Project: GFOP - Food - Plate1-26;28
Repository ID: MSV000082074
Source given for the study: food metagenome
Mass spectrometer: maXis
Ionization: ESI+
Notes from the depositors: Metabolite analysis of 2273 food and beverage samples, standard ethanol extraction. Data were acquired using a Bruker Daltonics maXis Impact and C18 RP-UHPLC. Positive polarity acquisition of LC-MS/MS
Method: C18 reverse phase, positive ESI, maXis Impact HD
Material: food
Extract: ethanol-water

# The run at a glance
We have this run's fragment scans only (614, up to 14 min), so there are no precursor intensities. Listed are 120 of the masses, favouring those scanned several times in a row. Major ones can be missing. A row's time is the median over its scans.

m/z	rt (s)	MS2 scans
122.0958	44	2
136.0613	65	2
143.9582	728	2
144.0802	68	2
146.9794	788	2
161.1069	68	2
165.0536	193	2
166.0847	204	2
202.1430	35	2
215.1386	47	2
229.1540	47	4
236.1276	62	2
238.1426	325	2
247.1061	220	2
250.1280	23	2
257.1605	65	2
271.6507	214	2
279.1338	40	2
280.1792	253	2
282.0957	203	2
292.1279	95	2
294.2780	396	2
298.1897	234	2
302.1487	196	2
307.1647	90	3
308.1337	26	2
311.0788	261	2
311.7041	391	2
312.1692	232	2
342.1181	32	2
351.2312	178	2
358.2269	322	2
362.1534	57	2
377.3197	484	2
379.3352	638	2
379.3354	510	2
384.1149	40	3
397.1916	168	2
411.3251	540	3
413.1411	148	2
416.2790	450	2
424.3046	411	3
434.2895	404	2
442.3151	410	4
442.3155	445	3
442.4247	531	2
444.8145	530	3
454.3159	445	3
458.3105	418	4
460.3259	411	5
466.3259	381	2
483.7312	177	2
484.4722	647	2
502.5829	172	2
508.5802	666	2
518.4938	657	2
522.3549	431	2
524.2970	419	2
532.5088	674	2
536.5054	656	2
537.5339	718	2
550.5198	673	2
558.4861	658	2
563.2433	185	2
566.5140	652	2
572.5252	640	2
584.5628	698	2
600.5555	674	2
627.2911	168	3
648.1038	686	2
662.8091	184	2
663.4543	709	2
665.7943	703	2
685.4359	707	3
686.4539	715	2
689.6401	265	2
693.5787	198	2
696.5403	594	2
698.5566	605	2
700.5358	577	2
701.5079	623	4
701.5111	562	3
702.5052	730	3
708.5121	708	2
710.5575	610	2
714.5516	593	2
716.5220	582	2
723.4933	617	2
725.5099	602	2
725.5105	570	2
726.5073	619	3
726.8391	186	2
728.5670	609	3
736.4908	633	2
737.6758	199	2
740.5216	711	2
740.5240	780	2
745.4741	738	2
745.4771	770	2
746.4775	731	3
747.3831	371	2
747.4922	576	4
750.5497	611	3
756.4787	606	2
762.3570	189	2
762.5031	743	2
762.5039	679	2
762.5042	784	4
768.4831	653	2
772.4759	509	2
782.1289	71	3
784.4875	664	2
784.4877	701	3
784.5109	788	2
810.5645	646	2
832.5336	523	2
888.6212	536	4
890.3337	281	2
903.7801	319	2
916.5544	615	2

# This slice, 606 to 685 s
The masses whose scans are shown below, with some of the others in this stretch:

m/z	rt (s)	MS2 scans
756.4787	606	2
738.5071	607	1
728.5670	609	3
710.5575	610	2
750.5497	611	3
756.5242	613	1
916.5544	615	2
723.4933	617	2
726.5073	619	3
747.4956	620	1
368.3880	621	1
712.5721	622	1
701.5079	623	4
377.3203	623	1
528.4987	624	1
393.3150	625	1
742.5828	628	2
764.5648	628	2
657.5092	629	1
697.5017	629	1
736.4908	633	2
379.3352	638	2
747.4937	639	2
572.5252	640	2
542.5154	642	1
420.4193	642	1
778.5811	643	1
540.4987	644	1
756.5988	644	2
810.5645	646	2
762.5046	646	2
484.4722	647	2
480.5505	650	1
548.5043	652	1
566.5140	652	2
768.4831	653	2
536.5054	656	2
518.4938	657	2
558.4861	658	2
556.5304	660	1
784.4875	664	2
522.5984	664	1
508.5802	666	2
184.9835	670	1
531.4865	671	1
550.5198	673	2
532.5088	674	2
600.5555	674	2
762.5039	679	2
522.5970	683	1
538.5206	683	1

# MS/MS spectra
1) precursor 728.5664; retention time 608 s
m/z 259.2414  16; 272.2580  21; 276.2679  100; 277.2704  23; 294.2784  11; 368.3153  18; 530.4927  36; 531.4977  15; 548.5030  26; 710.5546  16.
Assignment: Lipid HexCer 35:2;O3 (C41H77NO9, [M+H]+); chains and positions are not fixed.
Assigned peaks:
259.2414 C19H31+
272.2580 C16H34NO2+
276.2679 C19H34N+
294.2784 C19H36NO+
368.3153 C22H42NO3+
530.4927 C35H64NO2+
548.5030 C35H66NO3+
710.5546 C41H76NO8+ loss of H2O

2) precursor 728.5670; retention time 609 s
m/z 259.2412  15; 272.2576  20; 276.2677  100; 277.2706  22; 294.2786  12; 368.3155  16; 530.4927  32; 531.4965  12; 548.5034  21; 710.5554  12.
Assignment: Lipid HexCer 35:2;O3 (C41H77NO9, [M+H]+); chains and positions are not fixed.
Assigned peaks:
259.2412 C19H31+
272.2576 C16H34NO2+
276.2677 C19H34N+
294.2786 C19H36NO+
368.3155 C22H42NO3+
530.4927 C35H64NO2+
548.5034 C35H66NO3+
710.5554 C41H76NO8+ loss of H2O

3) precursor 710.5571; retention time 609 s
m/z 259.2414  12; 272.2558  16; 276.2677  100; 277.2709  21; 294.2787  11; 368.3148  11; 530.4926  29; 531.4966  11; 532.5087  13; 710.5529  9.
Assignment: Appears at about the same time as scan 1, and together they fit one molecule, C41H77NO9, as [M+H]+ there and [M+H-H2O]+ here. So this ion is probably C41H76NO8+.
Assigned peaks:
259.2414 C19H31+
272.2558 C16H34NO2+
276.2677 C19H34N+
294.2787 C19H36NO+
368.3148 C22H42NO3+
530.4926 C35H64NO2+
532.5087 C35H66NO2+
710.5529 C41H76NO8+ precursor

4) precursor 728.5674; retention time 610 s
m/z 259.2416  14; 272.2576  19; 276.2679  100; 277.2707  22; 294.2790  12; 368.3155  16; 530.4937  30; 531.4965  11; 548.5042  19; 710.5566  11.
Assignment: Lipid HexCer 35:2;O3 (C41H77NO9, [M+H]+); chains and positions are not fixed.
Assigned peaks:
259.2416 C19H31+
272.2576 C16H34NO2+
276.2679 C19H34N+
294.2790 C19H36NO+
368.3155 C22H42NO3+
530.4937 C35H64NO2+
548.5042 C35H66NO3+
710.5566 C41H76NO8+ loss of H2O

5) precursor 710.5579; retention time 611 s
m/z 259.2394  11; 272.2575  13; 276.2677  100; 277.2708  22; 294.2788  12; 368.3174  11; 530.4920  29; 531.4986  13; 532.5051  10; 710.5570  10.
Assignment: Elutes with scan 1, and the two masses fit one molecule, C41H77NO9, as [M+H]+ there and [M+H-H2O]+ here. That would make the ion C41H76NO8+.
Assigned peaks:
259.2394 C19H31+
272.2575 C16H34NO2+
276.2677 C19H34N+
294.2788 C19H36NO+
368.3174 C22H42NO3+
530.4920 C35H64NO2+
531.4986 C32H67O5+
532.5051 C35H66NO2+
710.5570 C41H76NO8+ precursor

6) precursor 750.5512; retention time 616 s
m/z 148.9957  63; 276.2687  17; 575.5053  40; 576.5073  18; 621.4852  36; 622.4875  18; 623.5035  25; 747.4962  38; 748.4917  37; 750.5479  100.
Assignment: Comes out with scan 1, and together they fit one molecule, C41H77NO9, as [M+H]+ there and [M+Na]+ here. Tentatively the lipid HexCer 35:2;O3 (C41H77NO9, [M+Na]+). Another ion of the same compound would help confirm this.
Assigned peaks:
276.2687 C19H34N+
575.5053 C37H67O4+
622.4875 C33H68NO9+
750.5479 C41H77NNaO9+ precursor

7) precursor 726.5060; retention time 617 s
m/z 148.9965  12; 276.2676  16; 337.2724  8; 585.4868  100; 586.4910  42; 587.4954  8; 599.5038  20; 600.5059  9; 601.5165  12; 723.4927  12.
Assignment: [M+H]+ of PE 35:4, C40H72NO8P (rule-based lipid annotation).
Assigned peaks:
276.2676 C19H34N+
337.2724 C21H37O3+
585.4868 C38H65O4+
599.5038 C39H67O4+
601.5165 C39H69O4+

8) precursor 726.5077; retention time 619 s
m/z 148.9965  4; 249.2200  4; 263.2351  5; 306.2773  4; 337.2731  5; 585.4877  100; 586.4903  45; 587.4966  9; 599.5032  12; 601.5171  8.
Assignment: Lipid: PE 35:4 (C40H72NO8P, [M+H]+).
Assigned peaks:
249.2200 C17H29O+
263.2351 C18H31O+
306.2773 C20H36NO+
337.2731 C21H37O3+
585.4877 C38H65O4+
599.5032 C39H67O4+
601.5171 C39H69O4+

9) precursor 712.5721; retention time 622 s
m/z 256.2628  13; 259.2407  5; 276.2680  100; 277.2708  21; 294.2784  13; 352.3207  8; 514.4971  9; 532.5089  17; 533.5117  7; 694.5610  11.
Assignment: C41H78NO8+; most likely C41H77NO8 as [M+H]+. No structure assigned. Likely class: Sphingolipids.
Assigned peaks:
256.2628 C16H34NO+
259.2407 C19H31+
276.2680 C19H34N+
294.2784 C19H36NO+
352.3207 C22H42NO2+
514.4971 C35H64NO+
532.5089 C35H66NO2+
694.5610 C41H76NO7+ loss of H2O

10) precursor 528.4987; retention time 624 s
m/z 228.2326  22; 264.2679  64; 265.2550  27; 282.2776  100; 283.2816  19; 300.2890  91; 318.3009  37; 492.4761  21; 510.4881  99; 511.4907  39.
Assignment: Composition C32H66NO4+; not identified further. Likely class: Sphingolipids.
Assigned peaks:
228.2326 C14H30NO+
264.2679 C18H34N+
282.2776 C18H36NO+
300.2890 C18H38NO2+
318.3009 C18H40NO3+
492.4761 C32H62NO2+ loss of 2 H2O
510.4881 C32H64NO3+ loss of H2O

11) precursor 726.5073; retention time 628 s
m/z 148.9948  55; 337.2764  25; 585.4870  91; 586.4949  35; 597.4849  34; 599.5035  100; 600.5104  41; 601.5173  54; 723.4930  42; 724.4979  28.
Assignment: Composition C40H73NO8P+; not identified further. Likely class: Glycerophospholipids.
Assigned peaks:
585.4870 C38H65O4+
586.4949 C34H69NO4P+
599.5035 C39H67O4+
601.5173 C39H69O4+

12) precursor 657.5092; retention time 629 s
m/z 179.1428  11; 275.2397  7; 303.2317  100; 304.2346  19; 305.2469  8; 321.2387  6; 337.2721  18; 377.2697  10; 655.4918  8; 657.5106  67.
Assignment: Tentative composition C39H70NaO6+. A better scan would help confirm this.
Assigned peaks:
179.1428 C12H19O+
303.2317 C20H31O2+
305.2469 C20H33O2+
377.2697 C23H37O4+
657.5106 C39H70NaO6+ precursor

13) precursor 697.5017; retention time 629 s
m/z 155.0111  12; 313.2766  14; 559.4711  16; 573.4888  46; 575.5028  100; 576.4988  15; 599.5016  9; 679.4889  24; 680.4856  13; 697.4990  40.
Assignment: Neutral losses: H2O to 679.4889. Tentative formulas, best first: C38H69N2O9+ 0.24. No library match.

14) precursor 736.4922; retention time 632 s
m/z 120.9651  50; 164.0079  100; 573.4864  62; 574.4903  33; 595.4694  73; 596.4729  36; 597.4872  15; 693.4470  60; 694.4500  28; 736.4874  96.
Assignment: C39H72NNaO8P+; most likely C39H72NO8P as [M+Na]+. No structure assigned. Likely class: Glycerophospholipids.
Assigned peaks:
164.0079 C2H8NNaO4P+
693.4470 C37H67NaO8P+ loss of C2H5N
736.4874 C39H72NNaO8P+ precursor

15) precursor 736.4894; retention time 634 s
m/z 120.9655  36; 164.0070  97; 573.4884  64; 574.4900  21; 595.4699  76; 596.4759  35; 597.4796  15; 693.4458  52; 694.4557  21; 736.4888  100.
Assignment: C39H72NNaO8P+; most likely C39H72NO8P as [M+Na]+. No structure assigned. Likely class: Glycerophospholipids.
Assigned peaks:
164.0070 C2H8NNaO4P+
693.4458 C37H67NaO8P+ loss of C2H5N
736.4888 C39H72NNaO8P+ precursor

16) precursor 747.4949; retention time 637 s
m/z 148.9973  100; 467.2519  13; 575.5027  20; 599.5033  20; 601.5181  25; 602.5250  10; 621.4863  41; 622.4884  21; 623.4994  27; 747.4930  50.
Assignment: Tentatively CCCCCC=CCC=CCCCCCCCC(=O)OCC(COP(=O)(O)OCC)OC(=O)CCCCCCCC=CCC=CCCCCC or a related isomer (C41H73O8P, [M+Na]+). Likely class: Glycerophospholipids.
Assigned peaks:
148.9973 C2H7NaO4P+
623.4994 C39H68NaO4+
747.4930 C41H73NaO8P+ precursor

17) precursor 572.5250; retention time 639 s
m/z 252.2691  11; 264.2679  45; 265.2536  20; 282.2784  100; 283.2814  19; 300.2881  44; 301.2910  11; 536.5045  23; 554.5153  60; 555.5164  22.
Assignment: C34H70NO5+; most likely C34H69NO5 as [M+H]+. No structure assigned.
Assigned peaks:
252.2691 C17H34N+
264.2679 C18H34N+
265.2536 C18H33O+
282.2784 C18H36NO+
300.2881 C18H38NO2+
536.5045 C34H66NO3+ loss of 2 H2O
554.5153 C34H68NO4+ loss of H2O

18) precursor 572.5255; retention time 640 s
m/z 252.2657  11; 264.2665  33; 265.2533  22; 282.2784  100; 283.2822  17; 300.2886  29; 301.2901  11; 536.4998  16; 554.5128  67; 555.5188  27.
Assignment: C34H70NO5+; most likely C34H69NO5 as [M+H]+. No structure assigned.
Assigned peaks:
252.2657 C17H34N+
264.2665 C18H34N+
265.2533 C18H33O+
282.2784 C18H36NO+
300.2886 C18H38NO2+
536.4998 C34H66NO3+ loss of 2 H2O
554.5128 C34H68NO4+ loss of H2O

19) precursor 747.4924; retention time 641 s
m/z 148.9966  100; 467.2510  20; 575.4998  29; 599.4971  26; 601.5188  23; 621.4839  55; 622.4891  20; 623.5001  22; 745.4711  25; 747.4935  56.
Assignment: C41H73NaO8P+; most likely C41H73O8P as [M+Na]+. No structure assigned. Likely class: Glycerophospholipids.
Assigned peaks:
148.9966 C2H7NaO4P+
623.5001 C39H68NaO4+
747.4935 C41H73NaO8P+ precursor

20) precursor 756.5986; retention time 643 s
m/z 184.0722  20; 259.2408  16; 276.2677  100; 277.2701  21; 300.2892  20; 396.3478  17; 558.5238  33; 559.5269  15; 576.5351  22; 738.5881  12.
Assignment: C43H82NO9+; most likely C43H81NO9 as [M+H]+. No structure assigned. Likely class: Sphingolipids.
Assigned peaks:
259.2408 C19H31+
276.2677 C19H34N+
300.2892 C18H38NO2+
396.3478 C24H46NO3+
558.5238 C37H68NO2+
576.5351 C37H70NO3+
738.5881 C43H80NO8+ loss of H2O

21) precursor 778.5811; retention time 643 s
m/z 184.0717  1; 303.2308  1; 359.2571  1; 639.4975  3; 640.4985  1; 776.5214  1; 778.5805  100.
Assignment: Elutes with scan 20, and together they fit one molecule, C43H81NO9, as [M+H]+ there and [M+Na]+ here. Probably HexCer 37:2;O3, C43H81NO9, as [M+Na]+. Another ion of the same compound would help confirm this.
Assigned peaks:
639.4975 C41H67O5+
778.5805 C43H81NNaO9+ precursor

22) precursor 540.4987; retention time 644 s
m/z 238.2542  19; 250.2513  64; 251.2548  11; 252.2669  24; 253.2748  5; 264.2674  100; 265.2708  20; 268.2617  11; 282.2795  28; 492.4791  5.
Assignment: Composition C33H66NO4+; not identified further.
Assigned peaks:
238.2542 C16H32N+
250.2513 C17H32N+
252.2669 C17H34N+
264.2674 C18H34N+
268.2617 C17H34NO+
282.2795 C18H36NO+
492.4791 C32H62NO2+ loss of CH4O2

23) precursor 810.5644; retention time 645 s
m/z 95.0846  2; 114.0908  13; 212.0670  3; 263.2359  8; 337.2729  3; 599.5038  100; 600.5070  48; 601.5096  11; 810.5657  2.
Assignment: Tentative composition C43H81NNaO11+. Another ion of the same compound would help confirm this.
Assigned peaks:
114.0908 C6H12NO+
599.5038 C37H68NaO4+
810.5657 C43H81NNaO11+ precursor

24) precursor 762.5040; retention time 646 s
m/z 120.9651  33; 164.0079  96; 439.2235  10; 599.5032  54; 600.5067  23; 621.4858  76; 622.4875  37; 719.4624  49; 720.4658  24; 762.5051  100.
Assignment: Composition C41H74NNaO8P+; not identified further. Likely class: Glycerophospholipids.
Assigned peaks:
164.0079 C2H8NNaO4P+
719.4624 C39H69NaO8P+ loss of C2H5N
762.5051 C41H74NNaO8P+ precursor

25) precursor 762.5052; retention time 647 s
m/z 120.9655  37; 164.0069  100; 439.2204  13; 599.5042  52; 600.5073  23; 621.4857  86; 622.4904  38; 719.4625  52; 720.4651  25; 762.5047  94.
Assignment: Composition C41H74NNaO8P+; not identified further. Likely class: Glycerophospholipids.
Assigned peaks:
164.0069 C2H8NNaO4P+
719.4625 C39H69NaO8P+ loss of C2H5N
762.5047 C41H74NNaO8P+ precursor

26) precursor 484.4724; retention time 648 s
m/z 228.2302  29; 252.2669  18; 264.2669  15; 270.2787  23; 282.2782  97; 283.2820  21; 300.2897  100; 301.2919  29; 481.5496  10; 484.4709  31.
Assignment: Tentatively the lipid Cer 30:0;O2 (C30H61NO3, [M+H]+).
Assigned peaks:
228.2302 C14H30NO+
252.2669 C17H34N+
264.2669 C18H34N+
270.2787 C17H36NO+
282.2782 C18H36NO+
300.2897 C18H38NO2+
484.4709 C30H62NO3+ precursor

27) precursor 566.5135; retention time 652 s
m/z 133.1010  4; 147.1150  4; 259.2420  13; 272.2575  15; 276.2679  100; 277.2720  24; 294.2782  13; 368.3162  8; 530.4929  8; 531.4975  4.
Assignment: Probably Cer 35:2;O3, C35H67NO4, as [M+H]+.
Assigned peaks:
147.1150 C11H15+
259.2420 C19H31+
272.2575 C16H34NO2+
276.2679 C19H34N+
294.2782 C19H36NO+
368.3162 C22H42NO3+
530.4929 C35H64NO2+ loss of 2 H2O

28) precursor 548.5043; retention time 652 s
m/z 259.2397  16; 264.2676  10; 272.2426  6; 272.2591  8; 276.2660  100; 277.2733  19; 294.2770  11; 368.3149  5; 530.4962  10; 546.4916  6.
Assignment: Elutes with scan 27, and the two masses fit one molecule, C35H67NO4, as [M+H]+ there and [M+H-H2O]+ here. That would make the ion C35H66NO3+.
Assigned peaks:
259.2397 C19H31+
264.2676 C18H34N+
272.2591 C16H34NO2+
276.2660 C19H34N+
294.2770 C19H36NO+
368.3149 C22H42NO3+
530.4962 C35H64NO2+ loss of H2O

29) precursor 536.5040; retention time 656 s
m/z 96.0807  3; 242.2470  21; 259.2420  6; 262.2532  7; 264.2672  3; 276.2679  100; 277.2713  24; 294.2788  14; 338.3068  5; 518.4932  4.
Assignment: Tentatively the lipid Cer 34:2;O2 (C34H65NO3, [M+H]+).
Assigned peaks:
242.2470 C15H32NO+
259.2420 C19H31+
262.2532 C18H32N+
276.2679 C19H34N+
294.2788 C19H36NO+
338.3068 C21H40NO2+
518.4932 C34H64NO2+ loss of H2O

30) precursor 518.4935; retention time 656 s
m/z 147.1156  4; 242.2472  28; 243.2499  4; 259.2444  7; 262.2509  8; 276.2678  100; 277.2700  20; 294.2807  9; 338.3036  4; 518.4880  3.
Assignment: Comes out with scan 29, and together they fit one molecule, C34H65NO3, as [M+H]+ there and [M+H-H2O]+ here. So this ion is probably C34H64NO2+.
Assigned peaks:
147.1156 C11H15+
242.2472 C15H32NO+
262.2509 C18H32N+
276.2678 C19H34N+
294.2807 C19H36NO+
518.4880 C34H64NO2+ precursor

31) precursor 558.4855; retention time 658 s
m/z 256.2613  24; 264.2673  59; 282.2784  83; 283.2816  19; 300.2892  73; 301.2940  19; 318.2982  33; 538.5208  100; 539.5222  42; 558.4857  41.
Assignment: Elutes with scan 29, and together they fit one molecule, C34H65NO3, as [M+H]+ there and [M+Na]+ here. Going by this scan only: Composition C36H64NO3+; not identified further. Likely class: Fatty Acyls. A better scan would help confirm this.
Assigned peaks:
256.2613 C16H34NO+
264.2673 C18H34N+
282.2784 C18H36NO+
300.2892 C18H38NO2+
318.2982 C18H40NO3+
558.4857 C36H64NO3+ precursor

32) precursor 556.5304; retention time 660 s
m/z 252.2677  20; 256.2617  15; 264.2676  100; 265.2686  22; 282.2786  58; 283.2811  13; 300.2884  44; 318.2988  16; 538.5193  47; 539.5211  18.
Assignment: Tentatively the lipid Cer 34:0;O3 (C34H69NO4, [M+H]+).
Assigned peaks:
252.2677 C17H34N+
256.2617 C16H34NO+
264.2676 C18H34N+
282.2786 C18H36NO+
300.2884 C18H38NO2+
318.2988 C18H40NO3+
538.5193 C34H68NO3+ loss of H2O

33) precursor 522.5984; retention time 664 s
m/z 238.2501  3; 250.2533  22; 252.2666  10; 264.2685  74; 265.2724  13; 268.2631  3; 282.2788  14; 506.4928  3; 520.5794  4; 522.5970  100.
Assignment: Composition C36H76N+; not identified further.

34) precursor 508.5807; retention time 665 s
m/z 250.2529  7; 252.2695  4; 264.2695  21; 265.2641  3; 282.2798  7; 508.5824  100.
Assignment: Tentative composition C35H74N+. A better scan would help confirm this.

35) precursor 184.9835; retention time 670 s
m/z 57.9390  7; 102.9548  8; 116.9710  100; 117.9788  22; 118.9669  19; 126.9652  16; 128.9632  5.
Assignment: Likely inorganic or metal-containing ion.

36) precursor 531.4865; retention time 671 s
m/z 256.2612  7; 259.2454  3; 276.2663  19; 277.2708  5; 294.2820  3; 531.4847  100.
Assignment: Tentatively N-[2-(tetradecanoylamino)ethyl]hexadecanamide, CCCCCCCCCCCCCCCC(=O)NCCNC(=O)CCCCCCCCCCCCC or a related isomer (C32H64N2O2, [M+Na]+). Another ion of the same compound would help confirm this.
Assigned peaks:
256.2612 C16H34NO+
531.4847 C32H64N2NaO2+ precursor

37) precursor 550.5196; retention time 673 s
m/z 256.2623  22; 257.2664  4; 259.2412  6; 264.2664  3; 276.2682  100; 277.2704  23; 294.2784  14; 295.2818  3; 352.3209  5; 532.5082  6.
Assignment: Tentatively the lipid Cer 35:2;O2 (C35H67NO3, [M+H]+).
Assigned peaks:
256.2623 C16H34NO+
259.2412 C19H31+
276.2682 C19H34N+
294.2784 C19H36NO+
352.3209 C22H42NO2+
532.5082 C35H66NO2+ loss of H2O

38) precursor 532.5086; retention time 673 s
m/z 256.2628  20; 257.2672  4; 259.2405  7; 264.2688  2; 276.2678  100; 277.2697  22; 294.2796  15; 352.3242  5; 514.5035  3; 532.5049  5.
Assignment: Comes out with scan 37, and together they fit one molecule, C35H67NO3, as [M+H]+ there and [M+H-H2O]+ here. So this ion is probably C35H66NO2+.
Assigned peaks:
256.2628 C16H34NO+
259.2405 C19H31+
276.2678 C19H34N+
294.2796 C19H36NO+
532.5049 C35H66NO2+ precursor

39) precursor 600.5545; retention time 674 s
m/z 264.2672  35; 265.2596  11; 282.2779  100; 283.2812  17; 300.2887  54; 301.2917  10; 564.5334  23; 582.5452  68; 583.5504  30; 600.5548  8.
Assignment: C36H74NO5+; most likely C36H73NO5 as [M+H]+. No structure assigned.
Assigned peaks:
264.2672 C18H34N+
282.2779 C18H36NO+
300.2887 C18H38NO2+
564.5334 C36H70NO3+ loss of 2 H2O
582.5452 C36H72NO4+ loss of H2O
600.5548 C36H74NO5+ precursor

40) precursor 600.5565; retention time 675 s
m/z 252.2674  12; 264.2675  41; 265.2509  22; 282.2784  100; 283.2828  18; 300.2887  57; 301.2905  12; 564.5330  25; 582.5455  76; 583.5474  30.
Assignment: Composition C36H74NO5+; not identified further.
Assigned peaks:
252.2674 C17H34N+
264.2675 C18H34N+
265.2509 C18H33O+
282.2784 C18H36NO+
300.2887 C18H38NO2+
564.5330 C36H70NO3+ loss of 2 H2O
582.5455 C36H72NO4+ loss of H2O

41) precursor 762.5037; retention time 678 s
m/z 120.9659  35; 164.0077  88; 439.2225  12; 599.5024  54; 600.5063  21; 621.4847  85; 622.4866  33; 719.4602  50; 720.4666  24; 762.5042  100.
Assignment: C41H74NNaO8P+; most likely C41H74NO8P as [M+Na]+. No structure assigned. Likely class: Glycerophospholipids.
Assigned peaks:
164.0077 C2H8NNaO4P+
719.4602 C39H69NaO8P+ loss of C2H5N
762.5042 C41H74NNaO8P+ precursor

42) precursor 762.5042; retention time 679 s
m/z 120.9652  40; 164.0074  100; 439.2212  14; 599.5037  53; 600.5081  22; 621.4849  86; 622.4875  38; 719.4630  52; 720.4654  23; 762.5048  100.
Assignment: C41H74NNaO8P+; most likely C41H74NO8P as [M+Na]+. No structure assigned. Likely class: Glycerophospholipids.
Assigned peaks:
164.0074 C2H8NNaO4P+
719.4630 C39H69NaO8P+ loss of C2H5N
762.5048 C41H74NNaO8P+ precursor

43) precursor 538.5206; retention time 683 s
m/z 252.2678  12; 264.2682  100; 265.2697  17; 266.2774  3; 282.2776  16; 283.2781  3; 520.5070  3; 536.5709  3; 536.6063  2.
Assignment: Fragments are those of a ceramide. Mass fits Cer 18:1;O2/16:0, C34H67NO3, as [M+H]+.
Assigned peaks:
252.2678 C17H34N+
264.2682 C18H34N+
282.2776 C18H36NO+

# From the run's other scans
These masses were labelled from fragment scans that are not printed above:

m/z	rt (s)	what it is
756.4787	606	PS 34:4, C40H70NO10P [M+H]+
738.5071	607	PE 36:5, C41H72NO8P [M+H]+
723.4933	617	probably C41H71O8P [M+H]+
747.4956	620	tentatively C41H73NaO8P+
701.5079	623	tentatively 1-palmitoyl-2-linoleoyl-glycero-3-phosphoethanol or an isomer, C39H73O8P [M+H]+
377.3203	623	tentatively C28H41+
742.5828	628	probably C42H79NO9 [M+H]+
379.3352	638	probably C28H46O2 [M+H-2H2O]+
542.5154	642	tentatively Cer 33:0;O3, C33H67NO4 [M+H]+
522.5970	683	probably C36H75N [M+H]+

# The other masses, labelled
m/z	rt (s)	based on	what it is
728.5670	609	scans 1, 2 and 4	HexCer 35:2;O3, C41H77NO9 [M+H]+
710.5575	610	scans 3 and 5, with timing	probably [M+H-H2O]+ of the molecule that gives 728.5670 (HexCer 35:2;O3)
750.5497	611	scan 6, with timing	probably [M+Na]+ of the molecule that gives 728.5670 (HexCer 35:2;O3)
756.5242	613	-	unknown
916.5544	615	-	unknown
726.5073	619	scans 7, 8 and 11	PE 35:4, C40H72NO8P [M+H]+
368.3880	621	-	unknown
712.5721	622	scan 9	probably C41H77NO8 [M+H]+
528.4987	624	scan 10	C32H66NO4+
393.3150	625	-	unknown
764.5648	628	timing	probably [M+Na]+ of the molecule that gives 742.5828 (C42H79NO9)
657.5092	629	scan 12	tentatively C39H70NaO6+
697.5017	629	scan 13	unknown
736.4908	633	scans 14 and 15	probably C39H72NO8P [M+Na]+
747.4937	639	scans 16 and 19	tentatively CCCCCC=CCC=CCCCCCCCC(=O)OCC(COP(=O)(O)OCC)OC(=O)CCCCCCCC=CCC=CCCCCC or an isomer, C41H73O8P [M+Na]+
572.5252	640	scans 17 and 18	probably C34H69NO5 [M+H]+
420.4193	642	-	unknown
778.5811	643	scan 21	likely HexCer 37:2;O3, C43H81NO9 [M+Na]+
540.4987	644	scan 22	C33H66NO4+
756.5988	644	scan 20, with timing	probably [M+H]+ of the molecule that gives 778.5811 (likely HexCer 37:2;O3)
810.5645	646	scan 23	tentatively C43H81NNaO11+
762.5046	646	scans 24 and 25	C41H74NNaO8P+
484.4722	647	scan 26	tentatively Cer 30:0;O2, C30H61NO3 [M+H]+
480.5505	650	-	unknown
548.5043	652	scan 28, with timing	probably [M+H-H2O]+ of the molecule that gives 566.5140 (likely Cer 35:2;O3)
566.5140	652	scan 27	likely Cer 35:2;O3, C35H67NO4 [M+H]+
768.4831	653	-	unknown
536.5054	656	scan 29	tentatively Cer 34:2;O2, C34H65NO3 [M+H]+
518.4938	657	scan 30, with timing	probably [M+H-H2O]+ of the molecule that gives 536.5054 (tentatively Cer 34:2;O2)
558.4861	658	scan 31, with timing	probably C36H64NO3+, though it may just be [M+Na]+ of the molecule that gives 536.5054 (tentatively Cer 34:2;O2)
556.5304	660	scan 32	tentatively Cer 34:0;O3, C34H69NO4 [M+H]+
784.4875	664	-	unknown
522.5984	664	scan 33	probably C36H76N+
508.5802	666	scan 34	tentatively C35H74N+
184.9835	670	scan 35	probably an inorganic or metal-containing ion
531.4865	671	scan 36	tentatively N-[2-(tetradecanoylamino)ethyl]hexadecanamide or an isomer, C32H64N2O2 [M+Na]+, usually a lab contaminant
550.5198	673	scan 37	tentatively Cer 35:2;O2, C35H67NO3 [M+H]+
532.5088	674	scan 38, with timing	probably [M+H-H2O]+ of the molecule that gives 550.5198 (tentatively Cer 35:2;O2)
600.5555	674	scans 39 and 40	probably C36H73NO5 [M+H]+
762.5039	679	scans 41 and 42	probably C41H74NO8P [M+Na]+
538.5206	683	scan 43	Cer 18:1;O2/16:0, C34H67NO3 [M+H]+

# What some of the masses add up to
- At 609 s, 3 masses probably come from one molecule, HexCer 35:2;O3 (C41H77NO9): 728.5670 [M+H]+, 750.5497 [M+Na]+ and 710.5575 [M+H-H2O]+.
- At 628 s, 2 masses probably come from one molecule, C42H79NO9: 742.5828 [M+H]+ and 764.5648 [M+Na]+.
- At 643 s, 2 masses probably come from one molecule, likely HexCer 37:2;O3 (C43H81NO9): 778.5811 [M+Na]+ and 756.5988 [M+H]+.
- At 652 s, 2 masses probably come from one molecule, likely Cer 35:2;O3 (C35H67NO4): 566.5140 [M+H]+ and 548.5043 [M+H-H2O]+.
- At 656 s, 2 masses probably come from one molecule, tentatively Cer 34:2;O2 (C34H65NO3): 536.5054 [M+H]+ and 518.4938 [M+H-H2O]+.
- At 673 s, 2 masses probably come from one molecule, tentatively Cer 35:2;O2 (C35H67NO3): 550.5198 [M+H]+ and 532.5088 [M+H-H2O]+.